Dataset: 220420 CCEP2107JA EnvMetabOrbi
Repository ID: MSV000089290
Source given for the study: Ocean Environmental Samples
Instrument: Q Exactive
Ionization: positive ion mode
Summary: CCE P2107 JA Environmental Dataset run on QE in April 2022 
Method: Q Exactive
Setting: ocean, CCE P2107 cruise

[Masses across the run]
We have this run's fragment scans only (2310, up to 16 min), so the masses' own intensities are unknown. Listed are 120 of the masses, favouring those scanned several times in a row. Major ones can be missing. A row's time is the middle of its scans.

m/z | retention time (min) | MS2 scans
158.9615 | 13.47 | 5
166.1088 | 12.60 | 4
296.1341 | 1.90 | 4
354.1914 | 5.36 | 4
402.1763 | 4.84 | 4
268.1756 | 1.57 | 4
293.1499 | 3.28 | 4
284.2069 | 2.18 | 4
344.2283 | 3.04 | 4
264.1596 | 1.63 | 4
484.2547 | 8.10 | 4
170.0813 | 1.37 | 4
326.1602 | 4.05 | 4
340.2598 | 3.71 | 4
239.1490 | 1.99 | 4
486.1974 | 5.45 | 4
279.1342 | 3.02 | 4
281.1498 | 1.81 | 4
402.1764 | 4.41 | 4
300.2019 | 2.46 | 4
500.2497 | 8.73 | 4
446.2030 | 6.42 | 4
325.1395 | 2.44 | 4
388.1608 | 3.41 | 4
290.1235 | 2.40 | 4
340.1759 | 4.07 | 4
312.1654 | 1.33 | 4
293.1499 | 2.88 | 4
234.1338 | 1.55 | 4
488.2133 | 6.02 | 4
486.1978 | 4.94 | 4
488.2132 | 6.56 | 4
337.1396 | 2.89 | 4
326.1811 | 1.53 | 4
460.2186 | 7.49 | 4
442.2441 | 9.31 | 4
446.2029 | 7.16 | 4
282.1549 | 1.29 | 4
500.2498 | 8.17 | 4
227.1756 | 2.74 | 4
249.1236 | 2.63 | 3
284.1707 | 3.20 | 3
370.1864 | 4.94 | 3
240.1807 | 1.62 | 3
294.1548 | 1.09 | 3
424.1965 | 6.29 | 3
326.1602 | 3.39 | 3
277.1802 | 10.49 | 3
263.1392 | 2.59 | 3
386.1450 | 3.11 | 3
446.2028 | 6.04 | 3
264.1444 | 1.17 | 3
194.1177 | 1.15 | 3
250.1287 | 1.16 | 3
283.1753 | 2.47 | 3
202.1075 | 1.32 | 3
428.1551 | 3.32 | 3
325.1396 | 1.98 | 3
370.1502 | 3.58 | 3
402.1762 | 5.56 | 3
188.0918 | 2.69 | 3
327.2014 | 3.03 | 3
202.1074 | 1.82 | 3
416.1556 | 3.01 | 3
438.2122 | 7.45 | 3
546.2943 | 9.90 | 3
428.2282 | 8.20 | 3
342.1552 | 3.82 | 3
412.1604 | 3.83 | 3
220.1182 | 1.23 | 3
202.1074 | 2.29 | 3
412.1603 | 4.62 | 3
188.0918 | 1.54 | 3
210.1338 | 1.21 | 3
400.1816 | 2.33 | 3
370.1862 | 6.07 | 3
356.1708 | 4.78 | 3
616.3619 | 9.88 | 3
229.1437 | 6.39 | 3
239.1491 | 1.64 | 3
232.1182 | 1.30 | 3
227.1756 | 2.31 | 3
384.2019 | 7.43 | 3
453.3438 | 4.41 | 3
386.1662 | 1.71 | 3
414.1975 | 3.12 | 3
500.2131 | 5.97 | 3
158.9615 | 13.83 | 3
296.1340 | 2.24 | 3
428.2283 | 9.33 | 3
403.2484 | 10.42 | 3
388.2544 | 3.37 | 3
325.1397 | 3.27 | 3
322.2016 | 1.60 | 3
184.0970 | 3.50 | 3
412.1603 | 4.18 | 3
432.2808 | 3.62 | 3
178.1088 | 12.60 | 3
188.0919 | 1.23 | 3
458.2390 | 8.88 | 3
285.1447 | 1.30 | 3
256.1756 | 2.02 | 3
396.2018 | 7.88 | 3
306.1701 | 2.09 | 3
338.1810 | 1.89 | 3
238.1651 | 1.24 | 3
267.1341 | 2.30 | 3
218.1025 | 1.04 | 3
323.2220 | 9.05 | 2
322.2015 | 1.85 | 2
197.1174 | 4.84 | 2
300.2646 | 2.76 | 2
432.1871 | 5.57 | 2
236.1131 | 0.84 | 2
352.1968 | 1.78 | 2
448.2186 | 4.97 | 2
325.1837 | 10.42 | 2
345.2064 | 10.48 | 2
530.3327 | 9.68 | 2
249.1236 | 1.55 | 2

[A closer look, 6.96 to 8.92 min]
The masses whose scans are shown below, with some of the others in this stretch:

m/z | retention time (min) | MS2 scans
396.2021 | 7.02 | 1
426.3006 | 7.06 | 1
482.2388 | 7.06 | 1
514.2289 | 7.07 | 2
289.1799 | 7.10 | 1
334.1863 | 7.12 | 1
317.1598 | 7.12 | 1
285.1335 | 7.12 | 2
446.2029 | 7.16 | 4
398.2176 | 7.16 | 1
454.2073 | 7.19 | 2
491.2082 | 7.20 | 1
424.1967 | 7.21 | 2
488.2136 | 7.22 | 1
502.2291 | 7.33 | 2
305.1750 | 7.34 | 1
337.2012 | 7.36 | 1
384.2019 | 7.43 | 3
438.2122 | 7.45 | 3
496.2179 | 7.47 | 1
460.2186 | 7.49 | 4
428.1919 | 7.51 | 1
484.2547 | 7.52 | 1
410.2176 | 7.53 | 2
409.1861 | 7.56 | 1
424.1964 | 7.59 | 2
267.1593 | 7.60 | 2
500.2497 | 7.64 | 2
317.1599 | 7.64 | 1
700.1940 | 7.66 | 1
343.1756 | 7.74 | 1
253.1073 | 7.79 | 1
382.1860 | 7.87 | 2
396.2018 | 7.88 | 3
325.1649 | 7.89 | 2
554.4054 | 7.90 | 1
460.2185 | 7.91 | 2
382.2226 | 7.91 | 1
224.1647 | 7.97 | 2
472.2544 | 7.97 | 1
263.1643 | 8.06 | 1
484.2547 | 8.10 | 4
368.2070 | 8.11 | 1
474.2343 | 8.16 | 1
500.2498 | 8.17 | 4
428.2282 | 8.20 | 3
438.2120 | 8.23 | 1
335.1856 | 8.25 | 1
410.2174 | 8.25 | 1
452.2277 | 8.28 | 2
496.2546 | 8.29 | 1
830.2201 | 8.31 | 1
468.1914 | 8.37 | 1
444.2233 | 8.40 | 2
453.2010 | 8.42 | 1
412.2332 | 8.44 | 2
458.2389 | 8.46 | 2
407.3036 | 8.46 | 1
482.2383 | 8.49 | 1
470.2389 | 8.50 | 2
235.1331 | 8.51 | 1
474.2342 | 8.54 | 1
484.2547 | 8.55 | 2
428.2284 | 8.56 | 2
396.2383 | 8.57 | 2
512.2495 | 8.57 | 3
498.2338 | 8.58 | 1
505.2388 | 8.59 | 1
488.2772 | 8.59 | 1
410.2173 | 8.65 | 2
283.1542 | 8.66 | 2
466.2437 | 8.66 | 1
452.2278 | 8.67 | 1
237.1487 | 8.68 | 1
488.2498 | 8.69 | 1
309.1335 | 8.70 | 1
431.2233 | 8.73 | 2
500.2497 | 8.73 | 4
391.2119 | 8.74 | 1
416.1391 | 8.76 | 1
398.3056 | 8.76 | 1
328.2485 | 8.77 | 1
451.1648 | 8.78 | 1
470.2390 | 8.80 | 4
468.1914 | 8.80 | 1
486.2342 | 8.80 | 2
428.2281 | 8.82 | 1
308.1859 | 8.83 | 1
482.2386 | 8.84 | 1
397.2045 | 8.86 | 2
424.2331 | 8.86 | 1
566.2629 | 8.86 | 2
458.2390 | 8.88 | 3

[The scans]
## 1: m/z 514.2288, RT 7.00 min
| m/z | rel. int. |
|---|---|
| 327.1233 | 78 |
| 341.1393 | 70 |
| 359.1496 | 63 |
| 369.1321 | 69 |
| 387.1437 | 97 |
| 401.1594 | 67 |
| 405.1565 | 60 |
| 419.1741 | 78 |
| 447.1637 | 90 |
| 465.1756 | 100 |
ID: Ion formula probably C24H36NO11+. A better scan would help confirm this.

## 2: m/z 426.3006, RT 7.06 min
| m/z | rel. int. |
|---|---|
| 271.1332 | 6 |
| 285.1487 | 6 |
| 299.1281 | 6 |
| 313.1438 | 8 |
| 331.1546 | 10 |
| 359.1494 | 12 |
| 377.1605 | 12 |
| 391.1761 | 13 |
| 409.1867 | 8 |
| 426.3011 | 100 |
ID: No annotation.

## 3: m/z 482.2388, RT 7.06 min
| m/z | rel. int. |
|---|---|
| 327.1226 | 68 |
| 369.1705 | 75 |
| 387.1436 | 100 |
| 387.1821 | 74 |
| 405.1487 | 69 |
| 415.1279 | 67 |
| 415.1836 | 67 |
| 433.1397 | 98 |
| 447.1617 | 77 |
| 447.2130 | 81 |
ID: Composition C24H36NO9+; not identified further. Some main peaks are unassigned, so the spectrum may be mixed.

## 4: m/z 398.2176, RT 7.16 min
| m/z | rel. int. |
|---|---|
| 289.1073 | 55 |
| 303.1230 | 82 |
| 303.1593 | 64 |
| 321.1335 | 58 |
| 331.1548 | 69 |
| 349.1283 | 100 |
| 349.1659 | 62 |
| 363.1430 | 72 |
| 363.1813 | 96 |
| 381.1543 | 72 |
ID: Likely formula C20H28O7 ([M+NH4]+, ion C20H32NO7+).
Peak assignments: 363.1813: C20H27O6+ (H2O + NH3 lost); 349.1659: C19H25O6+; 331.1548: C19H23O5+; 321.1335: C17H21O6+; 303.1593: C18H23O4+; 303.1230: C17H19O5+

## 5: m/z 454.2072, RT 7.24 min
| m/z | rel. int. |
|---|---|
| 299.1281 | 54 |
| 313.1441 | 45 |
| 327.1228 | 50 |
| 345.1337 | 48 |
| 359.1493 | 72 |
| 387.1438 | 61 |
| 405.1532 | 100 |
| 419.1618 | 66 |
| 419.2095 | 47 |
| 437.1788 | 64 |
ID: Likely formula C22H28O9 ([M+NH4]+, ion C22H32NO9+).
Peak assignments: 387.1438: C21H23O7+; 359.1493: C20H23O6+; 345.1337: C19H21O6+; 327.1228: C19H19O5+; 313.1441: C19H21O4+

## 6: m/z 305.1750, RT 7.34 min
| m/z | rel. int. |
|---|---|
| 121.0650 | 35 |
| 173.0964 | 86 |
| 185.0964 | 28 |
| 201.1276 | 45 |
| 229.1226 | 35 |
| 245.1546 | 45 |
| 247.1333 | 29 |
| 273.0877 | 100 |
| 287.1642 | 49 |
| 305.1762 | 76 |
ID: Composition C18H25O4+; not identified further.
Peak assignments: 305.1762: C18H25O4+ precursor; 287.1642: C18H23O3+ (H2O lost); 247.1333: C15H19O3+ (C3H6O lost); 245.1546: C16H21O2+ (C2H4O2 lost); 229.1226: C15H17O2+ (C3H8O2 lost); 201.1276: C14H17O+ (C4H8O3 lost); 185.0964: C13H13O+ (C5H12O3 lost); 173.0964: C12H13O+ (C6H12O3 lost); 121.0650: C8H9O+ (C10H16O3 lost)

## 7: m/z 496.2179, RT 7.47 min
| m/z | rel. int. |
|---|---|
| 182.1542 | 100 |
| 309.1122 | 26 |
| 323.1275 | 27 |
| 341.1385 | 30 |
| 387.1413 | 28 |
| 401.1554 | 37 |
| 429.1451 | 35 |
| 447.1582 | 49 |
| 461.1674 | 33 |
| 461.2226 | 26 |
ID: Ion formula probably C24H34NO10+. This ion alone may not settle the call.

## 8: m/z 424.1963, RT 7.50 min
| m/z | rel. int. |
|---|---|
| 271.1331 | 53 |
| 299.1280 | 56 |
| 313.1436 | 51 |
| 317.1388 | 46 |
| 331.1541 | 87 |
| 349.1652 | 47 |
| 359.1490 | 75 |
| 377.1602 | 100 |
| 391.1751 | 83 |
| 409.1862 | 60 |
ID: Likely metal adduct ion.

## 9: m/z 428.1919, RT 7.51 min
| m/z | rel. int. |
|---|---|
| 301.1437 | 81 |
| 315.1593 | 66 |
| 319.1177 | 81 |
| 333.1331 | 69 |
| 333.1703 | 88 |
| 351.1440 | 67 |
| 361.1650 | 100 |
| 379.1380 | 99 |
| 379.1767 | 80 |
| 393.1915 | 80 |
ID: Likely formula C20H26O9 ([M+NH4]+, ion C20H30NO9+).
Peak assignments: 351.1440: C18H23O7+ (C2H7NO2 lost); 333.1703: C19H25O5+ (CH5NO4 lost); 333.1331: C18H21O6+; 319.1177: C17H19O6+; 315.1593: C19H23O4+; 301.1437: C18H21O4+

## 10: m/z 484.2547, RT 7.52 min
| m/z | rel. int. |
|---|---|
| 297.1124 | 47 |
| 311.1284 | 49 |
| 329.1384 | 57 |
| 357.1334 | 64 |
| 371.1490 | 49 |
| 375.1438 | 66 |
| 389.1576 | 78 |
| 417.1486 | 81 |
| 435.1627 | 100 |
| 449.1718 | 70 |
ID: Ion formula probably C24H38NO9+. This ion alone may not settle the call. Some main peaks are unassigned, so the spectrum may be mixed.

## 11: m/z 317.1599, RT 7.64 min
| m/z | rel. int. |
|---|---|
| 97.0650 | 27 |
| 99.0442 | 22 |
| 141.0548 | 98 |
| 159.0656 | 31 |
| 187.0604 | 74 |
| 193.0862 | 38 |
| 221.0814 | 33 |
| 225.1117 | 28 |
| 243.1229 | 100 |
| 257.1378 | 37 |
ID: Likely formula C15H24O7 ([M+H]+, ion C15H25O7+).
Peak assignments: 257.1378: C13H21O5+ (C2H4O2 lost); 243.1229: C12H19O5+ (C3H6O2 lost); 225.1117: C12H17O4+ (C3H8O3 lost); 221.0814: C12H13O4+; 187.0604: C8H11O5+ (C7H14O2 lost); 159.0656: C7H11O4+ (C8H14O3 lost); 141.0548: C7H9O3+ (C8H16O4 lost); 99.0442: C5H7O2+; 97.0650: C6H9O+

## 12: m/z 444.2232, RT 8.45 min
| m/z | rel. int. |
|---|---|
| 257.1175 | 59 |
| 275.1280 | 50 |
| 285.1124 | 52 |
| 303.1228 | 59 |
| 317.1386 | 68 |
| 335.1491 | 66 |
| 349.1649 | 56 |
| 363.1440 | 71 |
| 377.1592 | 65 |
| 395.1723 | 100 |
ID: Likely formula C21H30O9 ([M+NH4]+, ion C21H34NO9+).
Peak assignments: 377.1592: C20H25O7+; 363.1440: C19H23O7+; 349.1649: C19H25O6+; 335.1491: C18H23O6+; 317.1386: C18H21O5+

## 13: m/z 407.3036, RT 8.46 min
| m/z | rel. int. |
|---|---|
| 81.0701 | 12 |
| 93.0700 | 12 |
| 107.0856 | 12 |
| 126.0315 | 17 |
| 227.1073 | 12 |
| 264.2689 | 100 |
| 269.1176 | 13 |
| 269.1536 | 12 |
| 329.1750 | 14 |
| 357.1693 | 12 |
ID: Small ions: 107.0856 C8H11+, 93.0700 C7H9+, 81.0701 C6H9+.

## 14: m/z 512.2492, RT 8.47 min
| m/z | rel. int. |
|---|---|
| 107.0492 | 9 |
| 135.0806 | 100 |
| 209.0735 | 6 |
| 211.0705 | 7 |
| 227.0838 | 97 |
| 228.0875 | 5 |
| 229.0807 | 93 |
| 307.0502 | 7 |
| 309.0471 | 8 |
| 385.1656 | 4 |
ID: Ion formula probably C25H38NO10+. A better scan would help confirm this.

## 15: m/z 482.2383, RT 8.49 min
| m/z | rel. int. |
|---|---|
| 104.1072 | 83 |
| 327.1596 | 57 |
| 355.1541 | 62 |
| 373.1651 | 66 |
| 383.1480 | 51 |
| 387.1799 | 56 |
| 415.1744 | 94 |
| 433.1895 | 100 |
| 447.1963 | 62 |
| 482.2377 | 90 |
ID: Composition C24H36NO9+; not identified further.
Peak assignments: 482.2377: C24H36NO9+ precursor; 415.1744: C23H27O7+; 387.1799: C22H27O6+; 373.1651: C21H25O6+; 355.1541: C21H23O5+

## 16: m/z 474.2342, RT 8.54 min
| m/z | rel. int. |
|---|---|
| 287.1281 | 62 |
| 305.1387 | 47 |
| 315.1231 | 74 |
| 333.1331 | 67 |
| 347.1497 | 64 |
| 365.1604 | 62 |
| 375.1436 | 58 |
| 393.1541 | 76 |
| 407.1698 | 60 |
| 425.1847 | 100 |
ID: Ion formula probably C22H36NO10+.
Peak assignments: 407.1698: C21H27O8+; 393.1541: C20H25O8+; 375.1436: C20H23O7+; 365.1604: C19H25O7+; 347.1497: C19H23O6+

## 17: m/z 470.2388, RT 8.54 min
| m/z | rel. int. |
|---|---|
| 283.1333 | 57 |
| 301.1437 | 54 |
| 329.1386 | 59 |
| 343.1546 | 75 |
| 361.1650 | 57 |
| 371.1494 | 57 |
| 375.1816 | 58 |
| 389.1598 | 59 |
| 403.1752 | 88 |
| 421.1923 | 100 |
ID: Composition C23H36NO9+; not identified further.
Peak assignments: 403.1752: C22H27O7+; 389.1598: C21H25O7+; 375.1816: C21H27O6+; 371.1494: C21H23O6+; 361.1650: C20H25O6+; 343.1546: C20H23O5+

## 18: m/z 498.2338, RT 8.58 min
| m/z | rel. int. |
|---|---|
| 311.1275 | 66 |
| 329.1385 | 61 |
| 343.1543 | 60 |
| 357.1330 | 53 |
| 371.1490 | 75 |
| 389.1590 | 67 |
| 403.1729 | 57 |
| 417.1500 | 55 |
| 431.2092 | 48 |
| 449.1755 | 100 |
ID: Ion formula probably C24H36NO10+.
Peak assignments: 389.1590: C21H25O7+; 371.1490: C21H23O6+

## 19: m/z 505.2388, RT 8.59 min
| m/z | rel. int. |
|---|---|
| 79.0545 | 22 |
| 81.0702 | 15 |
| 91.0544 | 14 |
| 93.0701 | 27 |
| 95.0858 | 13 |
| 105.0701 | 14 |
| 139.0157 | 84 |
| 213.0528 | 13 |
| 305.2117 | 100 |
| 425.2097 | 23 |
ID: Small ions: 105.0701 C8H9+, 95.0858 C7H11+, 93.0701 C7H9+, 91.0544 C7H7+, 81.0702 C6H9+, 79.0545 C6H7+.

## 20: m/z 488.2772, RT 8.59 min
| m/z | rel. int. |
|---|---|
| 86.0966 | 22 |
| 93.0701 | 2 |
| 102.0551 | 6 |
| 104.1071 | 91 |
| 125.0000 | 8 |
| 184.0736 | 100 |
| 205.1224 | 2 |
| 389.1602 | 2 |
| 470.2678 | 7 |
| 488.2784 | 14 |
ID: Level 3: LPC 16:4 | C24H42NO7P | [M+H]+. Double-bond position and branching are not determined.
Peak assignments: 488.2784: C24H43NO7P+ precursor; 470.2678: C24H41NO6P+ (H2O lost); 184.0736: C5H15NO4P+; 125.0000: C2H6O4P+; 104.1071: C5H14NO+; 102.0551: C4H8NO2+; 86.0966: C5H12N+

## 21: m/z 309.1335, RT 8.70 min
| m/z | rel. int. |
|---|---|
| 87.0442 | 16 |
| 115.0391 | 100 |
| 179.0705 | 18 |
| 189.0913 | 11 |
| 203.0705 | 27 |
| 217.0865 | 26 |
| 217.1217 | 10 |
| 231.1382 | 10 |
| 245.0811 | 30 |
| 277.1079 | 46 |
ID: Composition C16H21O6+; not identified further.
Peak assignments: 277.1079: C15H17O5+ (CH4O lost); 245.0811: C14H13O4+; 231.1382: C15H19O2+ (CH2O4 lost); 217.1217: C14H17O2+ (C2H4O4 lost); 217.0865: C13H13O3+ (C3H8O3 lost); 203.0705: C12H11O3+ (C4H10O3 lost); 189.0913: C12H13O2+ (C4H8O4 lost); 179.0705: C10H11O3+ (C6H10O3 lost); 115.0391: C5H7O3+ (C11H14O3 lost); 87.0442: C4H7O2+

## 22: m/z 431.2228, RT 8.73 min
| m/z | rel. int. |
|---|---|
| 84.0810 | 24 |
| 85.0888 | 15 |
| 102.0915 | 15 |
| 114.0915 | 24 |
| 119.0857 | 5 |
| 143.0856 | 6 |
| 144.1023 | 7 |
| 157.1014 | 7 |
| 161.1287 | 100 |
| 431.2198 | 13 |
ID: Tentative formulas, best first: C22H37Cl2N2O2+, score 0.09. Small ions: 161.1287 C7H17N2O2+, 157.1014 C12H13+, 144.1023 C7H14NO2+, 143.0856 C11H11+, 119.0857 C9H11+, 114.0915 C6H12NO+, 102.0915 C5H12NO+, 84.0810 C5H10N+.

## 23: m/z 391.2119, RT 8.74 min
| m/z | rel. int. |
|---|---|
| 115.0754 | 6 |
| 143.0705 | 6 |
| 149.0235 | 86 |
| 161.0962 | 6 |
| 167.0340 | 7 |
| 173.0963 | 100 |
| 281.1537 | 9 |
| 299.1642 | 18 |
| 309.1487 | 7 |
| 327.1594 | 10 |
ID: Likely formula C22H30O6 ([M+H]+, ion C22H31O6+).
Peak assignments: 327.1594: C20H23O4+; 309.1487: C20H21O3+; 299.1642: C19H23O3+ (C3H8O3 lost); 281.1537: C19H21O2+; 173.0963: C12H13O+; 167.0340: C8H7O4+; 161.0962: C11H13O+; 149.0235: C8H5O3+; 143.0705: C7H11O3+; 115.0754: C6H11O2+

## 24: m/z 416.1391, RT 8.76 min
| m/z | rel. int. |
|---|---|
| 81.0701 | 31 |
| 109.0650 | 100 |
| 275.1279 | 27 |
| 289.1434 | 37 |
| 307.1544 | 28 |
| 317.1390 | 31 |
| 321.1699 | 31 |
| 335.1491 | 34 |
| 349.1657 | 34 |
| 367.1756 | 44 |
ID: Likely formula C20H27Cl2NO4 ([M+H]+, ion C20H28Cl2NO4+). A better scan would help confirm this.
Peak assignments: 317.1390: C15H24ClNO4+•; 289.1434: C17H21O4+ (C3H7Cl2N lost); 275.1279: C16H19O4+ (C4H9Cl2N lost); 109.0650: C7H9O+; 81.0701: C6H9+

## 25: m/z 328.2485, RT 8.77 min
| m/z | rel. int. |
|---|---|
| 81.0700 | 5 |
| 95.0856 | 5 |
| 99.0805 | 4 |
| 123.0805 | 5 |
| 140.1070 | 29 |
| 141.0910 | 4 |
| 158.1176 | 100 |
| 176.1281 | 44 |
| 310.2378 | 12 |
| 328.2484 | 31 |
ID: [M+H]+ of C18H33NO4; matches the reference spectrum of C1CCCCCCC(=O)NC(CC(C)C)C(O)CC(=O)OC1C. Regioisomers cannot be ruled out by MS2.
Peak assignments: 328.2484: C18H34NO4+ precursor; 310.2378: C18H32NO3+ (H2O lost); 176.1281: C8H18NO3+ (C10H16O lost); 158.1176: C8H16NO2+ (C10H18O2 lost); 140.1070: C8H14NO+ (C10H20O3 lost); 123.0805: C8H11O+

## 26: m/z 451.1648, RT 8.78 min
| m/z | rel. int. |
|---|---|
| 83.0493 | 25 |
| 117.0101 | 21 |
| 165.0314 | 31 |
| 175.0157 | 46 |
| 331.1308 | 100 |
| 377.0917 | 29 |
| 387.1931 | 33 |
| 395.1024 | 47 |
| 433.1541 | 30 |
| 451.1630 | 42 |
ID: Ion formula probably C19H33O8P2+.
Peak assignments: 451.1630: C19H33O8P2+ precursor; 433.1541: C19H31O7P2+ (H2O lost); 395.1024: C15H25O8P2+ (C4H8 lost); 377.0917: C15H23O7P2+ (C4H10O lost); 175.0157: C6H8O4P+; 165.0314: C5H10O4P+; 83.0493: C5H7O+

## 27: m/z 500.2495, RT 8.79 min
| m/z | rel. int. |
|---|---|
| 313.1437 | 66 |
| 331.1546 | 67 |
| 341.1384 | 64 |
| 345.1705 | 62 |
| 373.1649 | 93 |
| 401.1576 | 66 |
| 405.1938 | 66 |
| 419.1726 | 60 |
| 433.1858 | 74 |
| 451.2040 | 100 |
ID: Likely formula C24H34O10 ([M+NH4]+, ion C24H38NO10+).
Peak assignments: 433.1858: C23H29O8+; 373.1649: C21H25O6+

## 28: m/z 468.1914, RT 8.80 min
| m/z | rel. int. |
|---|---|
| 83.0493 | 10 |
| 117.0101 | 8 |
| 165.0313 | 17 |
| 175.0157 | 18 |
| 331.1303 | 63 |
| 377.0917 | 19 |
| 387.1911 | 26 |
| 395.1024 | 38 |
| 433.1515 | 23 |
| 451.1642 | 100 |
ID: Likely metal adduct ion.

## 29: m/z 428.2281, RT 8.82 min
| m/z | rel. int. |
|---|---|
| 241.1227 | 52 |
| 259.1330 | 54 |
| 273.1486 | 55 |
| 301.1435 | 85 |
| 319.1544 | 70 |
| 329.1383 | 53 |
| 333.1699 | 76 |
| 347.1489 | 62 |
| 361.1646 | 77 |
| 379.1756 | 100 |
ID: Likely formula C21H30O8 ([M+NH4]+, ion C21H34NO8+).
Peak assignments: 379.1756: C20H27O7+; 361.1646: C20H25O6+; 347.1489: C19H23O6+; 333.1699: C19H25O5+; 329.1383: C19H21O5+; 319.1544: C18H23O5+; 301.1435: C18H21O4+

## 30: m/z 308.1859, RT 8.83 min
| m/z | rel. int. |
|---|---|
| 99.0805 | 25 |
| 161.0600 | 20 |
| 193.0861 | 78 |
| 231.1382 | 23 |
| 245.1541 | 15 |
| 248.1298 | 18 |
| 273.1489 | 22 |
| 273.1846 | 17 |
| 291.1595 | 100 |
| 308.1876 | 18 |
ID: Likely formula C17H22O4 ([M+NH4]+, ion C17H26NO4+).
Peak assignments: 308.1876: C17H26NO4+ precursor; 291.1595: C17H23O4+ (NH3 lost); 273.1489: C17H21O3+ (H2O + NH3 lost); 245.1541: C16H21O2+ (CH5NO2 lost); 231.1382: C15H19O2+ (C2H7NO2 lost); 193.0861: C11H13O3+ (C6H13NO lost); 161.0600: C10H9O2+ (C7H17NO2 lost); 99.0805: C6H11O+

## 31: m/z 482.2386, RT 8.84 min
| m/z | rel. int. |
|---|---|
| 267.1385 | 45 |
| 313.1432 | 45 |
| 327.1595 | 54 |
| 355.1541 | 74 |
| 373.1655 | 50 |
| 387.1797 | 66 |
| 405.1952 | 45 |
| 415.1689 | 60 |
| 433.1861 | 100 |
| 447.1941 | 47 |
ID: Likely formula C24H32O9 ([M+NH4]+, ion C24H36NO9+).
Peak assignments: 433.1861: C23H29O8+; 387.1797: C22H27O6+; 373.1655: C21H25O6+; 355.1541: C21H23O5+

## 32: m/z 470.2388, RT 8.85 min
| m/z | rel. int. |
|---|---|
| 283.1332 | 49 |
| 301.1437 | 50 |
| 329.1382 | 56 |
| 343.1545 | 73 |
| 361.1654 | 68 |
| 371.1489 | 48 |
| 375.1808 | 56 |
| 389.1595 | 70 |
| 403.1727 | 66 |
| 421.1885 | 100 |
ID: Likely formula C23H32O9 ([M+NH4]+, ion C23H36NO9+).
Peak assignments: 389.1595: C21H25O7+; 375.1808: C21H27O6+; 371.1489: C21H23O6+; 361.1654: C20H25O6+; 343.1545: C20H23O5+

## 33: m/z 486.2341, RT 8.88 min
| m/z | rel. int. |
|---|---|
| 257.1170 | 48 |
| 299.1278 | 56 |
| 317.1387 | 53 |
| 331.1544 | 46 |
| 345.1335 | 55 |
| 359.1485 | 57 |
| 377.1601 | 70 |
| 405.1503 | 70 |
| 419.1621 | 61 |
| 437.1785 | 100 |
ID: Likely formula C23H32O10 ([M+NH4]+, ion C23H36NO10+).
Peak assignments: 377.1601: C20H25O7+; 359.1485: C20H23O6+; 257.1170: C16H17O3+

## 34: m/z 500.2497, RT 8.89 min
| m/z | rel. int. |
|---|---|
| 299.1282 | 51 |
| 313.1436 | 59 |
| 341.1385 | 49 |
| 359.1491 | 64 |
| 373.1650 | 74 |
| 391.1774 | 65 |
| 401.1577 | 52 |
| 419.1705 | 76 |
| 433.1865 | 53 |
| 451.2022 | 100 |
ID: Ion formula probably C24H38NO10+.
Peak assignments: 433.1865: C23H29O8+; 419.1705: C22H27O8+; 373.1650: C21H25O6+

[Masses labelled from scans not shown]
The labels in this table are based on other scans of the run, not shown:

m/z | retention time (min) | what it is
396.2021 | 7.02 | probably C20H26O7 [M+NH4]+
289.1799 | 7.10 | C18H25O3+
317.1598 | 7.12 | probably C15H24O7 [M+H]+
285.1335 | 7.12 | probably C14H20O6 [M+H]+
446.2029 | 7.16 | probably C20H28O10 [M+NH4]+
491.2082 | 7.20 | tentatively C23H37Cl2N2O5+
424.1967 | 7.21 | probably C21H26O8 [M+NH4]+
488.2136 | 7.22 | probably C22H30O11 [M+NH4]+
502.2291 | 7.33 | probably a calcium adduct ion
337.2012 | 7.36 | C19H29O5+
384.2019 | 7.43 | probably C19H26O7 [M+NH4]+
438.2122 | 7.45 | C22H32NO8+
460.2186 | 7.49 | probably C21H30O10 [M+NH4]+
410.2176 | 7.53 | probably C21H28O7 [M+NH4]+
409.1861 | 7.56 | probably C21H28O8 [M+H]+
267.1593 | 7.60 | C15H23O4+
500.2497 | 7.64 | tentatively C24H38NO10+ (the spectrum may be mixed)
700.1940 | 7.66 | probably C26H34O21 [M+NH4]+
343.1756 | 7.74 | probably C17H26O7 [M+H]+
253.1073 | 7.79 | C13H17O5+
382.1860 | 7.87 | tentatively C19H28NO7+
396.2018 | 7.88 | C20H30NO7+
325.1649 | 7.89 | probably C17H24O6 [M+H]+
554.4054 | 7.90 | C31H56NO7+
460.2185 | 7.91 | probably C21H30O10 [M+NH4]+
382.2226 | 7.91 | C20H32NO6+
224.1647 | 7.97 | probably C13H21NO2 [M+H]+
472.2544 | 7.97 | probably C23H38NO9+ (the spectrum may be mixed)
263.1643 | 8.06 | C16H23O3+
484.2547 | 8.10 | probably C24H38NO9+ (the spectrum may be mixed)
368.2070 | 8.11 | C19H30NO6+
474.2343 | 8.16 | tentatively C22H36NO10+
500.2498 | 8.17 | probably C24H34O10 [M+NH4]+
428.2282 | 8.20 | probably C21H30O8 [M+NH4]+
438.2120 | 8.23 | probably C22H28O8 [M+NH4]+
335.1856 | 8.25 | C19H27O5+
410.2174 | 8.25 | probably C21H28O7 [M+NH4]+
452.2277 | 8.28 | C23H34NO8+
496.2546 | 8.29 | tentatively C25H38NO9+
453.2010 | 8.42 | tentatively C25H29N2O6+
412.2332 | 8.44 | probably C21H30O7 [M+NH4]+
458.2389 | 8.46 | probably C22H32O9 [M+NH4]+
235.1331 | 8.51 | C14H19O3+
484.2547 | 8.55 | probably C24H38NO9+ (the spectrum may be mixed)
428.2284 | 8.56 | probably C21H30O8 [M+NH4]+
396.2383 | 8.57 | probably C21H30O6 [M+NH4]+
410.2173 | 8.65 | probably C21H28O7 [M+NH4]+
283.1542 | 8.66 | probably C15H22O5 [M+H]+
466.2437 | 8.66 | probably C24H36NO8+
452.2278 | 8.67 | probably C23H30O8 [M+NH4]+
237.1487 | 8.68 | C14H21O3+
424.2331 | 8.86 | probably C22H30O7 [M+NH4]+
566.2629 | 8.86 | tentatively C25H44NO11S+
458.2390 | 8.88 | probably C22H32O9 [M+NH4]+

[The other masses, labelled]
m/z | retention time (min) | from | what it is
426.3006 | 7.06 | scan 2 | no label
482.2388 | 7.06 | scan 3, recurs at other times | probably C24H36NO9+ (the spectrum may be mixed) (perhaps background, or a peak's tail)
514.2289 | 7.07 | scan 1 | tentatively C24H36NO11+
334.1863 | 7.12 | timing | probably [M+NH4]+ of the molecule that gives 317.1598 (C15H24O7)
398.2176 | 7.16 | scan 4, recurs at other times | probably C20H28O7 [M+NH4]+ (perhaps background, or a peak's tail)
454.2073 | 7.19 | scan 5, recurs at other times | probably C22H28O9 [M+NH4]+ (perhaps background, or a peak's tail)
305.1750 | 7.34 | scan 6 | C18H25O4+
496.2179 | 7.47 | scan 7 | tentatively C24H34NO10+
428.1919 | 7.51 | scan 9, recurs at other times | probably C20H26O9 [M+NH4]+ (perhaps background, or a peak's tail)
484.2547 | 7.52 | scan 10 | tentatively C24H38NO9+ (the spectrum may be mixed)
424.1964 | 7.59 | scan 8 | probably a metal adduct ion
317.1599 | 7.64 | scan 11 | probably C15H24O7 [M+H]+
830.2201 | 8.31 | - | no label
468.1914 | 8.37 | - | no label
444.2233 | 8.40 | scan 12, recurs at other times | probably C21H30O9 [M+NH4]+ (perhaps background, or a peak's tail)
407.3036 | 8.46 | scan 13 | no label
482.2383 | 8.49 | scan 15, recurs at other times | C24H36NO9+ (perhaps background, or a peak's tail)
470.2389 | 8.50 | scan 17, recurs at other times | C23H36NO9+ (perhaps background, or a peak's tail)
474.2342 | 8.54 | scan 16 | tentatively C22H36NO10+
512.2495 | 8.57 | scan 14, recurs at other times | tentatively C25H38NO10+ (perhaps background, or a peak's tail)
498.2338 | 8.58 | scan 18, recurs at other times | tentatively C24H36NO10+ (perhaps background, or a peak's tail)
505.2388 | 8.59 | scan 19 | no label
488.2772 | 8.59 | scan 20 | LPC 16:4, C24H42NO7P [M+H]+
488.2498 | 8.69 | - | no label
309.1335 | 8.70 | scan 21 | C16H21O6+
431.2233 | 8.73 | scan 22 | no label
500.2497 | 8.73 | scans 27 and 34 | probably C24H34O10 [M+NH4]+
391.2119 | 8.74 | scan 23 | probably C22H30O6 [M+H]+
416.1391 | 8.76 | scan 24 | probably C20H27Cl2NO4 [M+H]+
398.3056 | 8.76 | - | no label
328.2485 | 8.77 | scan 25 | putatively CC(C)CC1NC(=O)CCCCCCCC(C)OC(=O)CC1O, C18H33NO4 [M+H]+
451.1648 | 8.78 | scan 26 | tentatively C19H33O8P2+
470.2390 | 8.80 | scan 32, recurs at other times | probably C23H32O9 [M+NH4]+ (perhaps background, or a peak's tail)
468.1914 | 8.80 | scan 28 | probably a metal adduct ion
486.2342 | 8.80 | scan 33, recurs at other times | probably C23H32O10 [M+NH4]+ (perhaps background, or a peak's tail)
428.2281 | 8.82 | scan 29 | probably C21H30O8 [M+NH4]+
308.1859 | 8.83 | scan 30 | probably C17H22O4 [M+NH4]+
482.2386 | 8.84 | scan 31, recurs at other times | probably C24H32O9 [M+NH4]+ (perhaps background, or a peak's tail)
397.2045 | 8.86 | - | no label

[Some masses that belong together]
- At 7.12 min, 2 masses probably come from one molecule, C15H24O7: 317.1598 [M+H]+ and 334.1863 [M+NH4]+.